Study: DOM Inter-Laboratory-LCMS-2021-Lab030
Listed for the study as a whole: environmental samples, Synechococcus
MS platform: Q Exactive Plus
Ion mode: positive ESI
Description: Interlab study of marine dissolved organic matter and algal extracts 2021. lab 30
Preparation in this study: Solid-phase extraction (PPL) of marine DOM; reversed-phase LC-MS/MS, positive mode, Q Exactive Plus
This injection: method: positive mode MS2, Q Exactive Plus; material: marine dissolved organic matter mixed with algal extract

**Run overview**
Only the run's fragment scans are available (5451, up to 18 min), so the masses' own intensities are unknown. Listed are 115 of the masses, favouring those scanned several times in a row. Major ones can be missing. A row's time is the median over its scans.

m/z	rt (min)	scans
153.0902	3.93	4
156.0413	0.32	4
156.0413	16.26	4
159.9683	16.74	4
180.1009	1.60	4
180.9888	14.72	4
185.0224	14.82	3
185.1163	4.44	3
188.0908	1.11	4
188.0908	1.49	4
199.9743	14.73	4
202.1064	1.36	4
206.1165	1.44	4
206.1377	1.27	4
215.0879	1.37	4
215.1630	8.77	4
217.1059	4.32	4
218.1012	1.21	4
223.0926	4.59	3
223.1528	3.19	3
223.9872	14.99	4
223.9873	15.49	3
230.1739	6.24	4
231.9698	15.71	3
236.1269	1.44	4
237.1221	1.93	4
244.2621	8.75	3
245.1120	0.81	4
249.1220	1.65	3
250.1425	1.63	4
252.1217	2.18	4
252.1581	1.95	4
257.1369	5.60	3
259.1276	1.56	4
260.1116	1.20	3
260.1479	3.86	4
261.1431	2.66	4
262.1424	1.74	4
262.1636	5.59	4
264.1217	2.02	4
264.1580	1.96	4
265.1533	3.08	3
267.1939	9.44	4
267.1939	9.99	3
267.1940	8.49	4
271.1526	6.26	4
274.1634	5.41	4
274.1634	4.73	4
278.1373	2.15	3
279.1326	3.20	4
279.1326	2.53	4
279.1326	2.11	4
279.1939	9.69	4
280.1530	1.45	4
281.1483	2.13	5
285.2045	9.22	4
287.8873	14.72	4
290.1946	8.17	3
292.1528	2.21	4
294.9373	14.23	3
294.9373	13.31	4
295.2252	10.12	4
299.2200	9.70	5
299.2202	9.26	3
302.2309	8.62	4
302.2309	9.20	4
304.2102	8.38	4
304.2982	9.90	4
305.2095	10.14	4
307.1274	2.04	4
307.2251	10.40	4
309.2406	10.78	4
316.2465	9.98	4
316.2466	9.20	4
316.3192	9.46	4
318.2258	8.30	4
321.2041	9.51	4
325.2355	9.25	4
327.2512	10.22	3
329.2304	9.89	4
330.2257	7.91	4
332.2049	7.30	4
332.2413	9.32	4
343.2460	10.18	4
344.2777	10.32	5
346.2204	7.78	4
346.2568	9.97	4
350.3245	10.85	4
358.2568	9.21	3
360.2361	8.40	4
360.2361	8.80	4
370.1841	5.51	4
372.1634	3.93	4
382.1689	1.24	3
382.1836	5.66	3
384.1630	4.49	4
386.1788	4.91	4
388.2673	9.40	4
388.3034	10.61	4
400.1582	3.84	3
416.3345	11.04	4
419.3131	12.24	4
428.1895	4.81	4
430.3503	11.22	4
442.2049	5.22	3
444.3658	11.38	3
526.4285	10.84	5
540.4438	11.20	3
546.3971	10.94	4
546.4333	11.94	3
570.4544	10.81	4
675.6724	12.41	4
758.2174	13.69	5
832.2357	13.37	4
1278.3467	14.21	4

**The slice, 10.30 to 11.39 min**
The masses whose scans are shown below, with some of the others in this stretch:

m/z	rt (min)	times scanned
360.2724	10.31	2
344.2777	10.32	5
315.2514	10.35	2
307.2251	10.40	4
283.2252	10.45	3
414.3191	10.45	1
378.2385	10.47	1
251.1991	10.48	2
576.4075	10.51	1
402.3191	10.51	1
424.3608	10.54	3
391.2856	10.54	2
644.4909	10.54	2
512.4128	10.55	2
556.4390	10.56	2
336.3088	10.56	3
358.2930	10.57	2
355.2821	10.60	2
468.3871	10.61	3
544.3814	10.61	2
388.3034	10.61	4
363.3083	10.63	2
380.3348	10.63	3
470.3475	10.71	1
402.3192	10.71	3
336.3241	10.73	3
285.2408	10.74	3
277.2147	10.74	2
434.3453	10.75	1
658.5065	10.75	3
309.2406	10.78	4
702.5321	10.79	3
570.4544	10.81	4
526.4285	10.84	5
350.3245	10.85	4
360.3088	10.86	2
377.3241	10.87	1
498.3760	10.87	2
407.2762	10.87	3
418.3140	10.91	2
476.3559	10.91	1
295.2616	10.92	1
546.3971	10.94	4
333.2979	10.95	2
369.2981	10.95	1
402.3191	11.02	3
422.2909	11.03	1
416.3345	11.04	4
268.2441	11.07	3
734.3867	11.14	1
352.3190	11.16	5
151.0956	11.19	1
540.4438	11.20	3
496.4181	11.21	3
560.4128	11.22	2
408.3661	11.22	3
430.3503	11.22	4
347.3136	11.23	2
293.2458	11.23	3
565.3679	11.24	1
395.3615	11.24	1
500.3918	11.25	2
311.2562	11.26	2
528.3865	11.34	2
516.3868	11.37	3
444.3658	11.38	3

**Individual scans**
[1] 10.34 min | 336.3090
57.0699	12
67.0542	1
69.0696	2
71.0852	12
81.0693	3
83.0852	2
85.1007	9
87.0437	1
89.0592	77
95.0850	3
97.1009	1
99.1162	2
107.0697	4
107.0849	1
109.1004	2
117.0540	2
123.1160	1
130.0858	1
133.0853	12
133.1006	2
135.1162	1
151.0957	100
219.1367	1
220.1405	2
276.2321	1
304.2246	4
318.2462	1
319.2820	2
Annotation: [M+NH4]+ of C18H38O4; a weak lead is Triethylene Glycol Monododecyl Ether, CCCCCCCCCCCCOCCOCCOCCO or something close to it. Confidence 0.70.
Assigned peaks: 57.0699 C4H9+; 71.0852 C5H11+; 85.1007 C6H13+; 151.0957 C6H15O4+

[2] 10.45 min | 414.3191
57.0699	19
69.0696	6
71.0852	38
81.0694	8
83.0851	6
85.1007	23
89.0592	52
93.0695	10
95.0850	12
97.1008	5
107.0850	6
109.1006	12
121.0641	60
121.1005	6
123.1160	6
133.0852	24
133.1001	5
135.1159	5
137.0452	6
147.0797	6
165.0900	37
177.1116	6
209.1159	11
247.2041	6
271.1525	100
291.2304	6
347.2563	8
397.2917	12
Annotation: [M+NH4]+ of C23H40O5; a weak lead is nonoxynol 4, CCCCCCCCCc1ccc(OCCOCCOCCOCCO)cc1 or something close to it. Confidence 0.50.
Assigned peaks: 57.0699 C4H9+; 69.0696 C5H9+; 71.0852 C5H11+; 81.0694 C6H9+; 83.0851 C6H11+; 85.1007 C6H13+; 93.0695 C7H9+; 95.0850 C7H11+; 97.1008 C7H13+; 107.0850 C8H11+; 109.1006 C8H13+; 121.0641 C8H9O+; 123.1160 C9H15+; 133.1001 C10H13+; 135.1159 C10H15+; 147.0797 C10H11O+; 165.0900 C10H13O2+; 209.1159 C12H17O3+; 271.1525 C14H23O5+; 347.2563 C22H35O3+; 397.2917 C23H41O5+

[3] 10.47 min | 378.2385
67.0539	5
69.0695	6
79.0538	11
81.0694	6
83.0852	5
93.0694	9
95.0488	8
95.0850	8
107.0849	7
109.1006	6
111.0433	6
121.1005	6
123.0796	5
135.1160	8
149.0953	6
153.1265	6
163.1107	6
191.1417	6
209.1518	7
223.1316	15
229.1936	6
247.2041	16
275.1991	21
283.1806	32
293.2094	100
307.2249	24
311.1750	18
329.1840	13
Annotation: Ranked ion formulas (unconfirmed): C18H37NO5P+, score 0.61. Top candidate: [M+H]+ of C18H36NO5P. If C18H37NO5P+: assigned ions: 311.1750 C17H28O3P+, 275.1991 C18H27O2+, 247.2041 C17H27O+, 229.1936 C17H25+, 209.1518 C13H21O2+, 191.1417 C13H19O+, 163.1107 C11H15O+, 153.1265 C10H17O+, 149.0953 C10H13O+, 135.1160 C10H15+, 123.0796 C8H11O+, 111.0433 C6H7O2+, 109.1006 C8H13+, 107.0849 C8H11+, 95.0850 C7H11+, 95.0488 C6H7O+, 93.0694 C7H9+, 83.0852 C6H11+, 81.0694 C6H9+, 79.0538 C6H7+, 69.0695 C5H9+, 67.0539 C5H7+.

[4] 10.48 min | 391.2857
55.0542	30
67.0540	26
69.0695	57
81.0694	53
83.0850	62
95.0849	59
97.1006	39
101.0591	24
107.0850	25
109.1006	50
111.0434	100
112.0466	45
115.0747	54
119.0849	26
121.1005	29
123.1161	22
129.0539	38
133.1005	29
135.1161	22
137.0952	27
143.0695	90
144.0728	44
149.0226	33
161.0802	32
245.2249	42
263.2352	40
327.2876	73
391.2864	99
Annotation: Low-mass fragments fit 161.0802 C7H13O4+, 143.0695 C7H11O3+, 137.0952 C9H13O+, 135.1161 C10H15+, 133.1005 C10H13+, 129.0539 C6H9O3+, 123.1161 C9H15+, 119.0849 C9H11+, 115.0747 C6H11O2+, 111.0434 C6H7O2+, 109.1006 C8H13+, 107.0850 C8H11+, 101.0591 C5H9O2+, 97.1006 C7H13+, 95.0849 C7H11+, 83.0850 C6H11+, 81.0694 C6H9+, 69.0695 C5H9+, 67.0540 C5H7+, 55.0542 C4H7+. Ranked ion formulas (unconfirmed): C21H43O4S+, score 0.34.

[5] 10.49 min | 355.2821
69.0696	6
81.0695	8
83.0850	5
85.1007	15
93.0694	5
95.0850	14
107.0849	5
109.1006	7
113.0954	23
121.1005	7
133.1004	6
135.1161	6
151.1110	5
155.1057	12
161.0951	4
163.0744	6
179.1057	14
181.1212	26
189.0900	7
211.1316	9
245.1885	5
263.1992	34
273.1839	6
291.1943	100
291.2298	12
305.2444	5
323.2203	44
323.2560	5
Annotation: Ion C21H39O4+, likely [M+H]+ of C21H38O4; structure open. Much of the strong signal is not assigned to this ion.

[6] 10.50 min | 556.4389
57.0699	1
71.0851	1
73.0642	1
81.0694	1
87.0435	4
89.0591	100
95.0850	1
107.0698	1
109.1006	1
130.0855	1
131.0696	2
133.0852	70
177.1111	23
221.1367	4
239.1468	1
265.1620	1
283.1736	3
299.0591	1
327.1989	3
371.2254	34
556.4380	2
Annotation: Likely Octaethylene glycol monododecyl ether, CCCCCCCCCCCCOCCOCCOCCOCCOCCOCCOCCOCCO or a close isomer (C28H58O9, [M+NH4]+). Confidence 0.74.
Assigned peaks: 89.0591 C4H9O2+; 133.0852 C6H13O3+; 177.1111 C8H17O4+; 221.1367 C10H21O5+; 371.2254 C16H35O9+; 556.4380 C28H62NO9+ (precursor)

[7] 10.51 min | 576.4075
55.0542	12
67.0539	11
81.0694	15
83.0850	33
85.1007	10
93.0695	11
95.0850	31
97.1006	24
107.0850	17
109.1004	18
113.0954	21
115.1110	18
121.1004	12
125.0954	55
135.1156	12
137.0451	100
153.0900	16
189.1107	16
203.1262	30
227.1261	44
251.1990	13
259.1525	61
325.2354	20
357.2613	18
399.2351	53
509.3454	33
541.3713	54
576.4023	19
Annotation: Best ion formula, uncertain: C30H58NO9+. The call may need more than this one scan. Confidence 0.67.
Assigned peaks: 55.0542 C4H7+; 67.0539 C5H7+; 81.0694 C6H9+; 83.0850 C6H11+; 85.1007 C6H13+; 93.0695 C7H9+; 95.0850 C7H11+; 97.1006 C7H13+; 107.0850 C8H11+; 109.1004 C8H13+; 113.0954 C7H13O+; 115.1110 C7H15O+; 125.0954 C8H13O+; 135.1156 C10H15+; 153.0900 C9H13O2+; 189.1107 C9H17O4+; 203.1262 C10H19O4+; 227.1261 C12H19O4+; 251.1990 C16H27O2+; 259.1525 C13H23O5+; 325.2354 C19H33O4+; 357.2613 C20H37O5+; 509.3454 C29H49O7+; 541.3713 C30H53O8+; 576.4023 C30H58NO9+ (precursor)
Structure candidates for C30H54O9 [M+NH4]+, most likely first: 0.26 Anapoe-X-114, CC(C)(C)CC(C)(C)c1ccc(OCCOCCOCCOCCOCCOCCOCCOCCO)cc1; 0.05 CCCCCCCCc1ccc(OCCOCCOCCOCCOCCOCCOCCOCCO)cc1; 0.69 something else

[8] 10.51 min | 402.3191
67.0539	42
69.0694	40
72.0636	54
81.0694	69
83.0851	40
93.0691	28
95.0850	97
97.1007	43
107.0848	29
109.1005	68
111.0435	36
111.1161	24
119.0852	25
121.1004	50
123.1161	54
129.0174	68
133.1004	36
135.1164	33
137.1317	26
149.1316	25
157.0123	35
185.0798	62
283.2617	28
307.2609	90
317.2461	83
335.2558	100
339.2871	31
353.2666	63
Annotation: Ion C22H44NO5+, likely [M+NH4]+ of C22H40O5; structure open. Confidence 0.90.
Assigned peaks: 67.0539 C5H7+; 69.0694 C5H9+; 81.0694 C6H9+; 83.0851 C6H11+; 93.0691 C7H9+; 95.0850 C7H11+; 97.1007 C7H13+; 107.0848 C8H11+; 109.1005 C8H13+; 111.0435 C6H7O2+; 111.1161 C8H15+; 119.0852 C9H11+; 123.1161 C9H15+; 129.0174 C5H5O4+; 133.1004 C10H13+; 135.1164 C10H15+; 137.1317 C10H17+; 149.1316 C11H17+; 185.0798 C9H13O4+; 283.2617 C18H35O2+; 307.2609 C20H35O2+; 317.2461 C21H33O2+; 335.2558 C21H35O3+; 339.2871 C21H39O3+; 353.2666 C21H37O4+

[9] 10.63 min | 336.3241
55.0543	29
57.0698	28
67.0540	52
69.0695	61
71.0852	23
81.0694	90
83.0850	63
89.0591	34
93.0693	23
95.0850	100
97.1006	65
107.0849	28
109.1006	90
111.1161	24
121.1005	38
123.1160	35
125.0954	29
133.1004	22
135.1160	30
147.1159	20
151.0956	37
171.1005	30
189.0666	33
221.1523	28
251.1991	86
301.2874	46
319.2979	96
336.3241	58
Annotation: A weak lead: FA 22:2 amide, C22H41NO, [M+H]+. Confidence 0.59.
Assigned peaks: 55.0543 C4H7+; 57.0698 C4H9+; 67.0540 C5H7+; 69.0695 C5H9+; 71.0852 C5H11+; 81.0694 C6H9+; 83.0850 C6H11+; 93.0693 C7H9+; 95.0850 C7H11+; 97.1006 C7H13+; 107.0849 C8H11+; 109.1006 C8H13+; 111.1161 C8H15+; 123.1160 C9H15+; 125.0954 C8H13O+; 133.1004 C10H13+; 135.1160 C10H15+; 147.1159 C11H15+; 301.2874 C22H37+; 319.2979 C22H39O+; 336.3241 C22H42NO+ (precursor)

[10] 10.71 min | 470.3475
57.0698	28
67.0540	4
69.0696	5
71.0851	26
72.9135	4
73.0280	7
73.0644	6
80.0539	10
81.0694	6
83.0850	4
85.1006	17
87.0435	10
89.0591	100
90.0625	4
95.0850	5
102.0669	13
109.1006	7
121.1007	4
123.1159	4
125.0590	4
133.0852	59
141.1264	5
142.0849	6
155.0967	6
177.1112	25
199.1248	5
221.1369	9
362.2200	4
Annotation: Low-mass fragments fit 133.0852 C6H13O3+, 109.1006 C8H13+, 95.0850 C7H11+, 89.0591 C4H9O2+, 87.0435 C4H7O2+, 85.1006 C6H13+, 81.0694 C6H9+, 73.0644 C4H9O+, 73.0280 C3H5O2+, 71.0851 C5H11+, 57.0698 C4H9+. Often a marker: 133.0852 (polyethylene glycol unit), 89.0591 (polyethylene glycol unit); isomers are possible.

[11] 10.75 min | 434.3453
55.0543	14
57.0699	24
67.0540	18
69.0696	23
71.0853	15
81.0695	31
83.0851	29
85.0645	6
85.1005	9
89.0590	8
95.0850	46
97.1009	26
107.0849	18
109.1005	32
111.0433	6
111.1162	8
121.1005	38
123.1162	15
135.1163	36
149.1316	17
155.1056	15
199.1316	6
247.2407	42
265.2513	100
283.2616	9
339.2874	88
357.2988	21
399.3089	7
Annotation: Ion C23H48NO6+, likely [M+NH4]+ of C23H44O6; structure open. Confidence 0.95.
Assigned peaks: 55.0543 C4H7+; 57.0699 C4H9+; 67.0540 C5H7+; 69.0696 C5H9+; 71.0853 C5H11+; 81.0695 C6H9+; 83.0851 C6H11+; 85.0645 C5H9O+; 85.1005 C6H13+; 95.0850 C7H11+; 97.1009 C7H13+; 107.0849 C8H11+; 109.1005 C8H13+; 111.0433 C6H7O2+; 111.1162 C8H15+; 123.1162 C9H15+; 135.1163 C10H15+; 149.1316 C11H17+; 155.1056 C9H15O2+; 199.1316 C11H19O3+; 283.2616 C18H35O2+; 339.2874 C21H39O3+; 357.2988 C21H41O4+; 399.3089 C23H43O5+

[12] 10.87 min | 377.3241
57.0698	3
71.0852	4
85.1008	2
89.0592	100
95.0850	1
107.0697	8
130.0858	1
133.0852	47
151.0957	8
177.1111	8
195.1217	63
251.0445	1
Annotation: [M+H]+ of C21H44O5; a weak lead is 2-[2-[2-(2-tridecoxyethoxy)ethoxy]ethoxy]ethanol, CCCCCCCCCCCCCOCCOCCOCCOCCO or something close to it. Confidence 0.57. Likely class: Organooxygen compounds.
Assigned peaks: 71.0852 C5H11+; 107.0697 C4H11O3+; 151.0957 C6H15O4+; 195.1217 C8H19O5+

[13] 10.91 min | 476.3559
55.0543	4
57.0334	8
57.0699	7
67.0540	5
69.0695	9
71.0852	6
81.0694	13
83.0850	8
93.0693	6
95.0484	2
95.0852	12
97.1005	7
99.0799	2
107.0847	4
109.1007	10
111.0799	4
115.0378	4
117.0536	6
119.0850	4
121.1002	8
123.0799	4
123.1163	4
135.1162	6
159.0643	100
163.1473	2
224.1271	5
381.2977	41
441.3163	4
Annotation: Best ion formula, uncertain: C25H50NO7+.
Assigned peaks: 57.0334 C3H5O+; 57.0699 C4H9+; 67.0540 C5H7+; 69.0695 C5H9+; 71.0852 C5H11+; 81.0694 C6H9+; 83.0850 C6H11+; 93.0693 C7H9+; 95.0852 C7H11+; 97.1005 C7H13+; 107.0847 C8H11+; 109.1007 C8H13+; 117.0536 C5H9O3+; 119.0850 C9H11+; 123.1163 C9H15+; 135.1162 C10H15+; 159.0643 C7H11O4+; 224.1271 C12H18NO3+; 381.2977 C23H41O4+

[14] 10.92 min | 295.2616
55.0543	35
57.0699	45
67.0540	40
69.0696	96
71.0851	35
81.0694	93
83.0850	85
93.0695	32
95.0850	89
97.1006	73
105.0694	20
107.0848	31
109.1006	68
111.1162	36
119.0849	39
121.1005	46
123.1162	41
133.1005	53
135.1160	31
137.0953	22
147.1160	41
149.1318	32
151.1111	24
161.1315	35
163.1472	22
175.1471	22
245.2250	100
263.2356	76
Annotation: A weak lead: FA 18:1;O methyl ester, C19H36O3, [M+H-H2O]+. Confidence 0.66.
Assigned peaks: 55.0543 C4H7+; 57.0699 C4H9+; 67.0540 C5H7+; 69.0696 C5H9+; 71.0851 C5H11+; 81.0694 C6H9+; 83.0850 C6H11+; 93.0695 C7H9+; 95.0850 C7H11+; 97.1006 C7H13+; 105.0694 C8H9+; 107.0848 C8H11+; 109.1006 C8H13+; 111.1162 C8H15+; 119.0849 C9H11+; 123.1162 C9H15+; 133.1005 C10H13+; 135.1160 C10H15+; 137.0953 C9H13O+; 147.1160 C11H15+; 149.1318 C11H17+; 151.1111 C10H15O+; 161.1315 C12H17+; 163.1472 C12H19+; 245.2250 C18H29+; 263.2356 C18H31O+

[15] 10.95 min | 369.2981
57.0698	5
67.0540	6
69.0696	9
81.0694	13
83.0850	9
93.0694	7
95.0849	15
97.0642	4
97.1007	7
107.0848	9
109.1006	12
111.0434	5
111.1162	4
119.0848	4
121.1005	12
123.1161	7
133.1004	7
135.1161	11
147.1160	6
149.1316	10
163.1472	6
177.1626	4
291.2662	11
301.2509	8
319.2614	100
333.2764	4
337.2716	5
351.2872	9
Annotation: Ion C22H41O4+, likely [M+H]+ of C22H40O4; structure open. Confidence 0.87.
Assigned peaks: 57.0698 C4H9+; 67.0540 C5H7+; 69.0696 C5H9+; 81.0694 C6H9+; 83.0850 C6H11+; 93.0694 C7H9+; 95.0849 C7H11+; 97.1007 C7H13+; 107.0848 C8H11+; 109.1006 C8H13+; 111.0434 C6H7O2+; 119.0848 C9H11+; 123.1161 C9H15+; 133.1004 C10H13+; 135.1161 C10H15+; 147.1160 C11H15+; 149.1316 C11H17+; 163.1472 C12H19+; 291.2662 C20H35O+; 301.2509 C21H33O+; 319.2614 C21H35O2+; 333.2764 C22H37O2+; 337.2716 C21H37O3+; 351.2872 C22H39O3+

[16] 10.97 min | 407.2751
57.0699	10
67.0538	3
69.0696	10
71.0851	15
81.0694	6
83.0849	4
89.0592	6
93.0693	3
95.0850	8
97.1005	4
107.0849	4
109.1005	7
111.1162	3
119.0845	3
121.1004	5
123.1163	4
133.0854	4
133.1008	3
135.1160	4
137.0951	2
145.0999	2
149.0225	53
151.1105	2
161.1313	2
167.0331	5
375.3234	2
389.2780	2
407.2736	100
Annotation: Low-mass fragments fit 135.1160 C10H15+, 133.1008 C10H13+, 133.0854 C6H13O3+, 123.1163 C9H15+, 119.0845 C9H11+, 111.1162 C8H15+, 109.1005 C8H13+, 107.0849 C8H11+, 97.1005 C7H13+, 95.0850 C7H11+, 93.0693 C7H9+, 89.0592 C4H9O2+, 83.0849 C6H11+, 81.0694 C6H9+, 71.0851 C5H11+, 69.0696 C5H9+, 57.0699 C4H9+.

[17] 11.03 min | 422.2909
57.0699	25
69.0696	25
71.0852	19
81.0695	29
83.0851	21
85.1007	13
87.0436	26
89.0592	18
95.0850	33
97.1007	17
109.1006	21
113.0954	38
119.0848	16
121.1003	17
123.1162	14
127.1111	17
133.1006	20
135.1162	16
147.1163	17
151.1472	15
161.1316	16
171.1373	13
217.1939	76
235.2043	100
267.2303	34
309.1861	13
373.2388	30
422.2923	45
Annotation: Ion C21H44NO5S+, likely [M+NH4]+ of C21H40O5S; structure open. Confidence 0.83.
Assigned peaks: 57.0699 C4H9+; 69.0696 C5H9+; 71.0852 C5H11+; 81.0695 C6H9+; 83.0851 C6H11+; 85.1007 C6H13+; 87.0436 C4H7O2+; 95.0850 C7H11+; 97.1007 C7H13+; 109.1006 C8H13+; 113.0954 C7H13O+; 119.0848 C9H11+; 123.1162 C9H15+; 127.1111 C8H15O+; 133.1006 C10H13+; 135.1162 C10H15+; 147.1163 C11H15+; 151.1472 C11H19+; 161.1316 C12H17+; 171.1373 C10H19O2+; 217.1939 C16H25+; 267.2303 C17H31O2+; 309.1861 C18H29O2S+; 373.2388 C20H37O4S+; 422.2923 C21H44NO5S+ (precursor)

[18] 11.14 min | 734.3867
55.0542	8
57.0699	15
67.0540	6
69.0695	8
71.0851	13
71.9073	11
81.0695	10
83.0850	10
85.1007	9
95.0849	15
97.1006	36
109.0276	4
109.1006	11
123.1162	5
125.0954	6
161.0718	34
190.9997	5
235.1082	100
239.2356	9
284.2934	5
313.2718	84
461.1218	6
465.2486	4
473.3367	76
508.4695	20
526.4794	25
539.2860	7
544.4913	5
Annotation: Low-mass fragments fit 125.0954 C8H13O+, 123.1162 C9H15+, 109.1006 C8H13+, 97.1006 C7H13+, 95.0849 C7H11+, 85.1007 C6H13+, 83.0850 C6H11+, 81.0695 C6H9+, 71.0851 C5H11+, 69.0695 C5H9+, 67.0540 C5H7+, 57.0699 C4H9+, 55.0542 C4H7+.

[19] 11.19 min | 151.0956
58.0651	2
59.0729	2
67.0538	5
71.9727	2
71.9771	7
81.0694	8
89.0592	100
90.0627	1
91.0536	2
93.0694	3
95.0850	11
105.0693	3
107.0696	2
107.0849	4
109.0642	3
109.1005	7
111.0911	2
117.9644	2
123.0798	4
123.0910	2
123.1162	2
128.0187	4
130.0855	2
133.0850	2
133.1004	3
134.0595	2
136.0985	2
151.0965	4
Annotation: [M+H]+ of C6H14O4, probably Triethylene glycol, OCCOCCOCCO. Confidence 0.77.
Assigned peaks: 67.0538 C5H7+; 89.0592 C4H9O2+; 151.0965 C6H15O4+ (precursor)
Structure candidates for C6H14O4 [M+H]+, most likely first: 0.77 Triethylene glycol, OCCOCCOCCO; 0.23 something else

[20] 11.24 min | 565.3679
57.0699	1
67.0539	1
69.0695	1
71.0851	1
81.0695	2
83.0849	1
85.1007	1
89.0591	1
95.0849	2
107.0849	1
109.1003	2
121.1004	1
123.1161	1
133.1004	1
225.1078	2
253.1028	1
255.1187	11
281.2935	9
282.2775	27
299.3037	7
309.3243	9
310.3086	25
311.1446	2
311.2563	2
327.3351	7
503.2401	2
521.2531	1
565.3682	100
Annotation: Composition C30H54NaO8+; not identified further. Another ion of the same compound would help confirm this.

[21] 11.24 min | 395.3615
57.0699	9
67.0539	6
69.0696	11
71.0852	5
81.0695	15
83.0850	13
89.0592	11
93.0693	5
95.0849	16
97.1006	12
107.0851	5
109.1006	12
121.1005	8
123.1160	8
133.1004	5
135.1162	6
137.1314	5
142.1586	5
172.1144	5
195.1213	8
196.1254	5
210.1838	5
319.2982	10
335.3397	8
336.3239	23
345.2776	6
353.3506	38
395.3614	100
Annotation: Best ion formula, uncertain: C24H47N2O2+. Confidence 0.78.
Assigned peaks: 57.0699 C4H9+; 67.0539 C5H7+; 69.0696 C5H9+; 71.0852 C5H11+; 81.0695 C6H9+; 83.0850 C6H11+; 93.0693 C7H9+; 95.0849 C7H11+; 97.1006 C7H13+; 107.0851 C8H11+; 109.1006 C8H13+; 123.1160 C9H15+; 133.1004 C10H13+; 135.1162 C10H15+; 137.1314 C10H17+; 142.1586 C9H20N+; 210.1838 C13H24NO+; 319.2982 C22H39O+; 335.3397 C22H43N2+; 336.3239 C22H42NO+; 353.3506 C22H45N2O+; 395.3614 C24H47N2O2+ (precursor)

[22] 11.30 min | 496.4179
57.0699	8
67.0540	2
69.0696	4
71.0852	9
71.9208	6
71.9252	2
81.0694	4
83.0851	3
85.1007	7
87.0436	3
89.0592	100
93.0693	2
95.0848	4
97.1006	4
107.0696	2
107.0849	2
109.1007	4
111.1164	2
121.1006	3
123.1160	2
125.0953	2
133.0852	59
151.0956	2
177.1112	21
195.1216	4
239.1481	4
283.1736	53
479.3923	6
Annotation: Ion C26H58NO7+, likely [M+NH4]+ of C26H54O7; structure open. Confidence 0.89.
Assigned peaks: 57.0699 C4H9+; 69.0696 C5H9+; 71.0852 C5H11+; 81.0694 C6H9+; 85.1007 C6H13+; 95.0848 C7H11+; 97.1006 C7H13+; 239.1481 C10H23O6+; 283.1736 C12H27O7+; 479.3923 C26H55O7+

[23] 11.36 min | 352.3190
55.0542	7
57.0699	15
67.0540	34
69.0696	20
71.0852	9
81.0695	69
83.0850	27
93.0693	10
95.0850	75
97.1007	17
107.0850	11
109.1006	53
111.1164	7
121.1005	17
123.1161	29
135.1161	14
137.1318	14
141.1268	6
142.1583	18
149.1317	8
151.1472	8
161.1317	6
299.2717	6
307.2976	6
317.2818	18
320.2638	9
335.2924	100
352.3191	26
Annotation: A weak lead: FA 22:3, C22H38O2, [M+NH4]+. Confidence 0.54.
Assigned peaks: 55.0542 C4H7+; 57.0699 C4H9+; 67.0540 C5H7+; 69.0696 C5H9+; 71.0852 C5H11+; 81.0695 C6H9+; 83.0850 C6H11+; 93.0693 C7H9+; 95.0850 C7H11+; 97.1007 C7H13+; 107.0850 C8H11+; 109.1006 C8H13+; 111.1164 C8H15+; 123.1161 C9H15+; 135.1161 C10H15+; 137.1318 C10H17+; 141.1268 C9H17O+; 149.1317 C11H17+; 151.1472 C11H19+; 161.1317 C12H17+; 299.2717 C22H35+; 307.2976 C21H39O+; 317.2818 C22H37O+; 335.2924 C22H39O2+; 352.3191 C22H42NO2+ (precursor)

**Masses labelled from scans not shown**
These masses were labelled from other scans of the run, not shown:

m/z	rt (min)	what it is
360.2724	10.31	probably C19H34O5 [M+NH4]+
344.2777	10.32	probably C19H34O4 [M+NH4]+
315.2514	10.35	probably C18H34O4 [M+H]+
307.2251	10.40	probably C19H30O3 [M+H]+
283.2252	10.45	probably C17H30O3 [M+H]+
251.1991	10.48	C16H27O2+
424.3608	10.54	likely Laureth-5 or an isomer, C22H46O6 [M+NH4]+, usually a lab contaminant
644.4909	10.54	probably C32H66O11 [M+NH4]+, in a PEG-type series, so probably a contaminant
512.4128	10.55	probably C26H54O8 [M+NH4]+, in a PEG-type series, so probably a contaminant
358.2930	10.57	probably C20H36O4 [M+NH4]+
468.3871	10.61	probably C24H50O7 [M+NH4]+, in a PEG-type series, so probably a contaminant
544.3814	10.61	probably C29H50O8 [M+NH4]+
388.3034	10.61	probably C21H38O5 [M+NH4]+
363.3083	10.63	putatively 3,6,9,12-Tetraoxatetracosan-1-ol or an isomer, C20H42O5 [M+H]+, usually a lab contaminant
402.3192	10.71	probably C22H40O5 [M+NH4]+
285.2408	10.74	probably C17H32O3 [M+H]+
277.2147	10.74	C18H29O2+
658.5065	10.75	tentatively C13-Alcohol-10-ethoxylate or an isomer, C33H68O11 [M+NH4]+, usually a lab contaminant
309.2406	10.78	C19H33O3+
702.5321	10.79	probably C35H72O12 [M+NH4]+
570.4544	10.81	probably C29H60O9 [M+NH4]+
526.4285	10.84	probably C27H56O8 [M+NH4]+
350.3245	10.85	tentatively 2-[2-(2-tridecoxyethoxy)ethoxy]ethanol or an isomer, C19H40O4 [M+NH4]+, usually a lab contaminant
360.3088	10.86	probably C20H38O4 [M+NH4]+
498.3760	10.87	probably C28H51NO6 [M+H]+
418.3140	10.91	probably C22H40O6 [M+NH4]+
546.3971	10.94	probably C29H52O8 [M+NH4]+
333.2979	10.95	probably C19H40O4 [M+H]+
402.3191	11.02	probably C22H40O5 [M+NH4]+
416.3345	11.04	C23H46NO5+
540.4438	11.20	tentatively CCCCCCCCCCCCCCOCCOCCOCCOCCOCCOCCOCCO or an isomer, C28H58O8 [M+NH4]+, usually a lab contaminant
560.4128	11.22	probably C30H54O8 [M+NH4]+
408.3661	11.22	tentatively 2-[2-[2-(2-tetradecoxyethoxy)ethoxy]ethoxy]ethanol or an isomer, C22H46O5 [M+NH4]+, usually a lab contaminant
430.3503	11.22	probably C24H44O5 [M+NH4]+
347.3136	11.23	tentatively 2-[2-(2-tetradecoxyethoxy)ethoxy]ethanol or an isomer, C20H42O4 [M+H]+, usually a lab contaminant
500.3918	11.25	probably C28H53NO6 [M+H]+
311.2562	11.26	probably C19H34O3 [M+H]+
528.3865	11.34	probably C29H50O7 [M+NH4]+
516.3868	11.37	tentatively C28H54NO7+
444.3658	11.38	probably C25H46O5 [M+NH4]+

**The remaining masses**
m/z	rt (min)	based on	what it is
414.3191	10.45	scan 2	tentatively nonoxynol 4 or an isomer, C23H40O5 [M+NH4]+, usually a lab contaminant
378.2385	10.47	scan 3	unknown
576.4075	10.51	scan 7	tentatively C30H58NO9+
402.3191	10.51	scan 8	probably C22H40O5 [M+NH4]+
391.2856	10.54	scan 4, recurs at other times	unknown (perhaps background, or a peak's tail)
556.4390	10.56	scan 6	likely Octaethylene glycol monododecyl ether or an isomer, C28H58O9 [M+NH4]+, usually a lab contaminant
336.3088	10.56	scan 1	tentatively Triethylene Glycol Monododecyl Ether or an isomer, C18H38O4 [M+NH4]+, usually a lab contaminant
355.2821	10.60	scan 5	probably C21H38O4 [M+H]+ (the spectrum may be mixed)
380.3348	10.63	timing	probably [M+NH4]+ of the molecule that gives 363.3083 (putatively 3,6,9,12-Tetraoxatetracosan-1-ol or an isomer), usually a lab contaminant
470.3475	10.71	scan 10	unknown
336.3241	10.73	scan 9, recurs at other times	tentatively FA 22:2 amide, C22H41NO [M+H]+, usually a lab contaminant (perhaps background, or a peak's tail)
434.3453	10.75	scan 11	probably C23H44O6 [M+NH4]+
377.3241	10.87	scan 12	tentatively 2-[2-[2-(2-tridecoxyethoxy)ethoxy]ethoxy]ethanol or an isomer, C21H44O5 [M+H]+, usually a lab contaminant
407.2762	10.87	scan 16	unknown
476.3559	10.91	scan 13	tentatively C25H50NO7+
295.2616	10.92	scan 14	tentatively FA 18:1;O methyl ester, C19H36O3 [M+H-H2O]+
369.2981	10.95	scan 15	probably C22H40O4 [M+H]+
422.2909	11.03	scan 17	probably C21H40O5S [M+NH4]+
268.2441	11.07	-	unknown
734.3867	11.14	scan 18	unknown
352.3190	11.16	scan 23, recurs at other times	tentatively FA 22:3, C22H38O2 [M+NH4]+ (perhaps background, or a peak's tail)
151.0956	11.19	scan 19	likely Triethylene glycol, C6H14O4 [M+H]+, usually a lab contaminant
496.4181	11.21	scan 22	probably C26H54O7 [M+NH4]+, in a PEG-type series, so probably a contaminant
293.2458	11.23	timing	probably [M+H-H2O]+ of the molecule that gives 311.2562 (C19H34O3)
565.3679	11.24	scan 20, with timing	probably [M+Na]+ of the molecule that gives 560.4128 (C30H54O8)
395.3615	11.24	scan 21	tentatively C24H47N2O2+

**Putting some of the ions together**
- At 10.63 min, 2 masses probably come from one molecule, putatively 3,6,9,12-Tetraoxatetracosan-1-ol or an isomer (C20H42O5), usually a lab contaminant: 363.3083 [M+H]+ and 380.3348 [M+NH4]+.
- At 11.22 min, 2 masses probably come from one molecule, C30H54O8: 560.4128 [M+NH4]+ and 565.3679 [M+Na]+.
- At 11.26 min, 2 masses probably come from one molecule, C19H34O3: 311.2562 [M+H]+ and 293.2458 [M+H-H2O]+.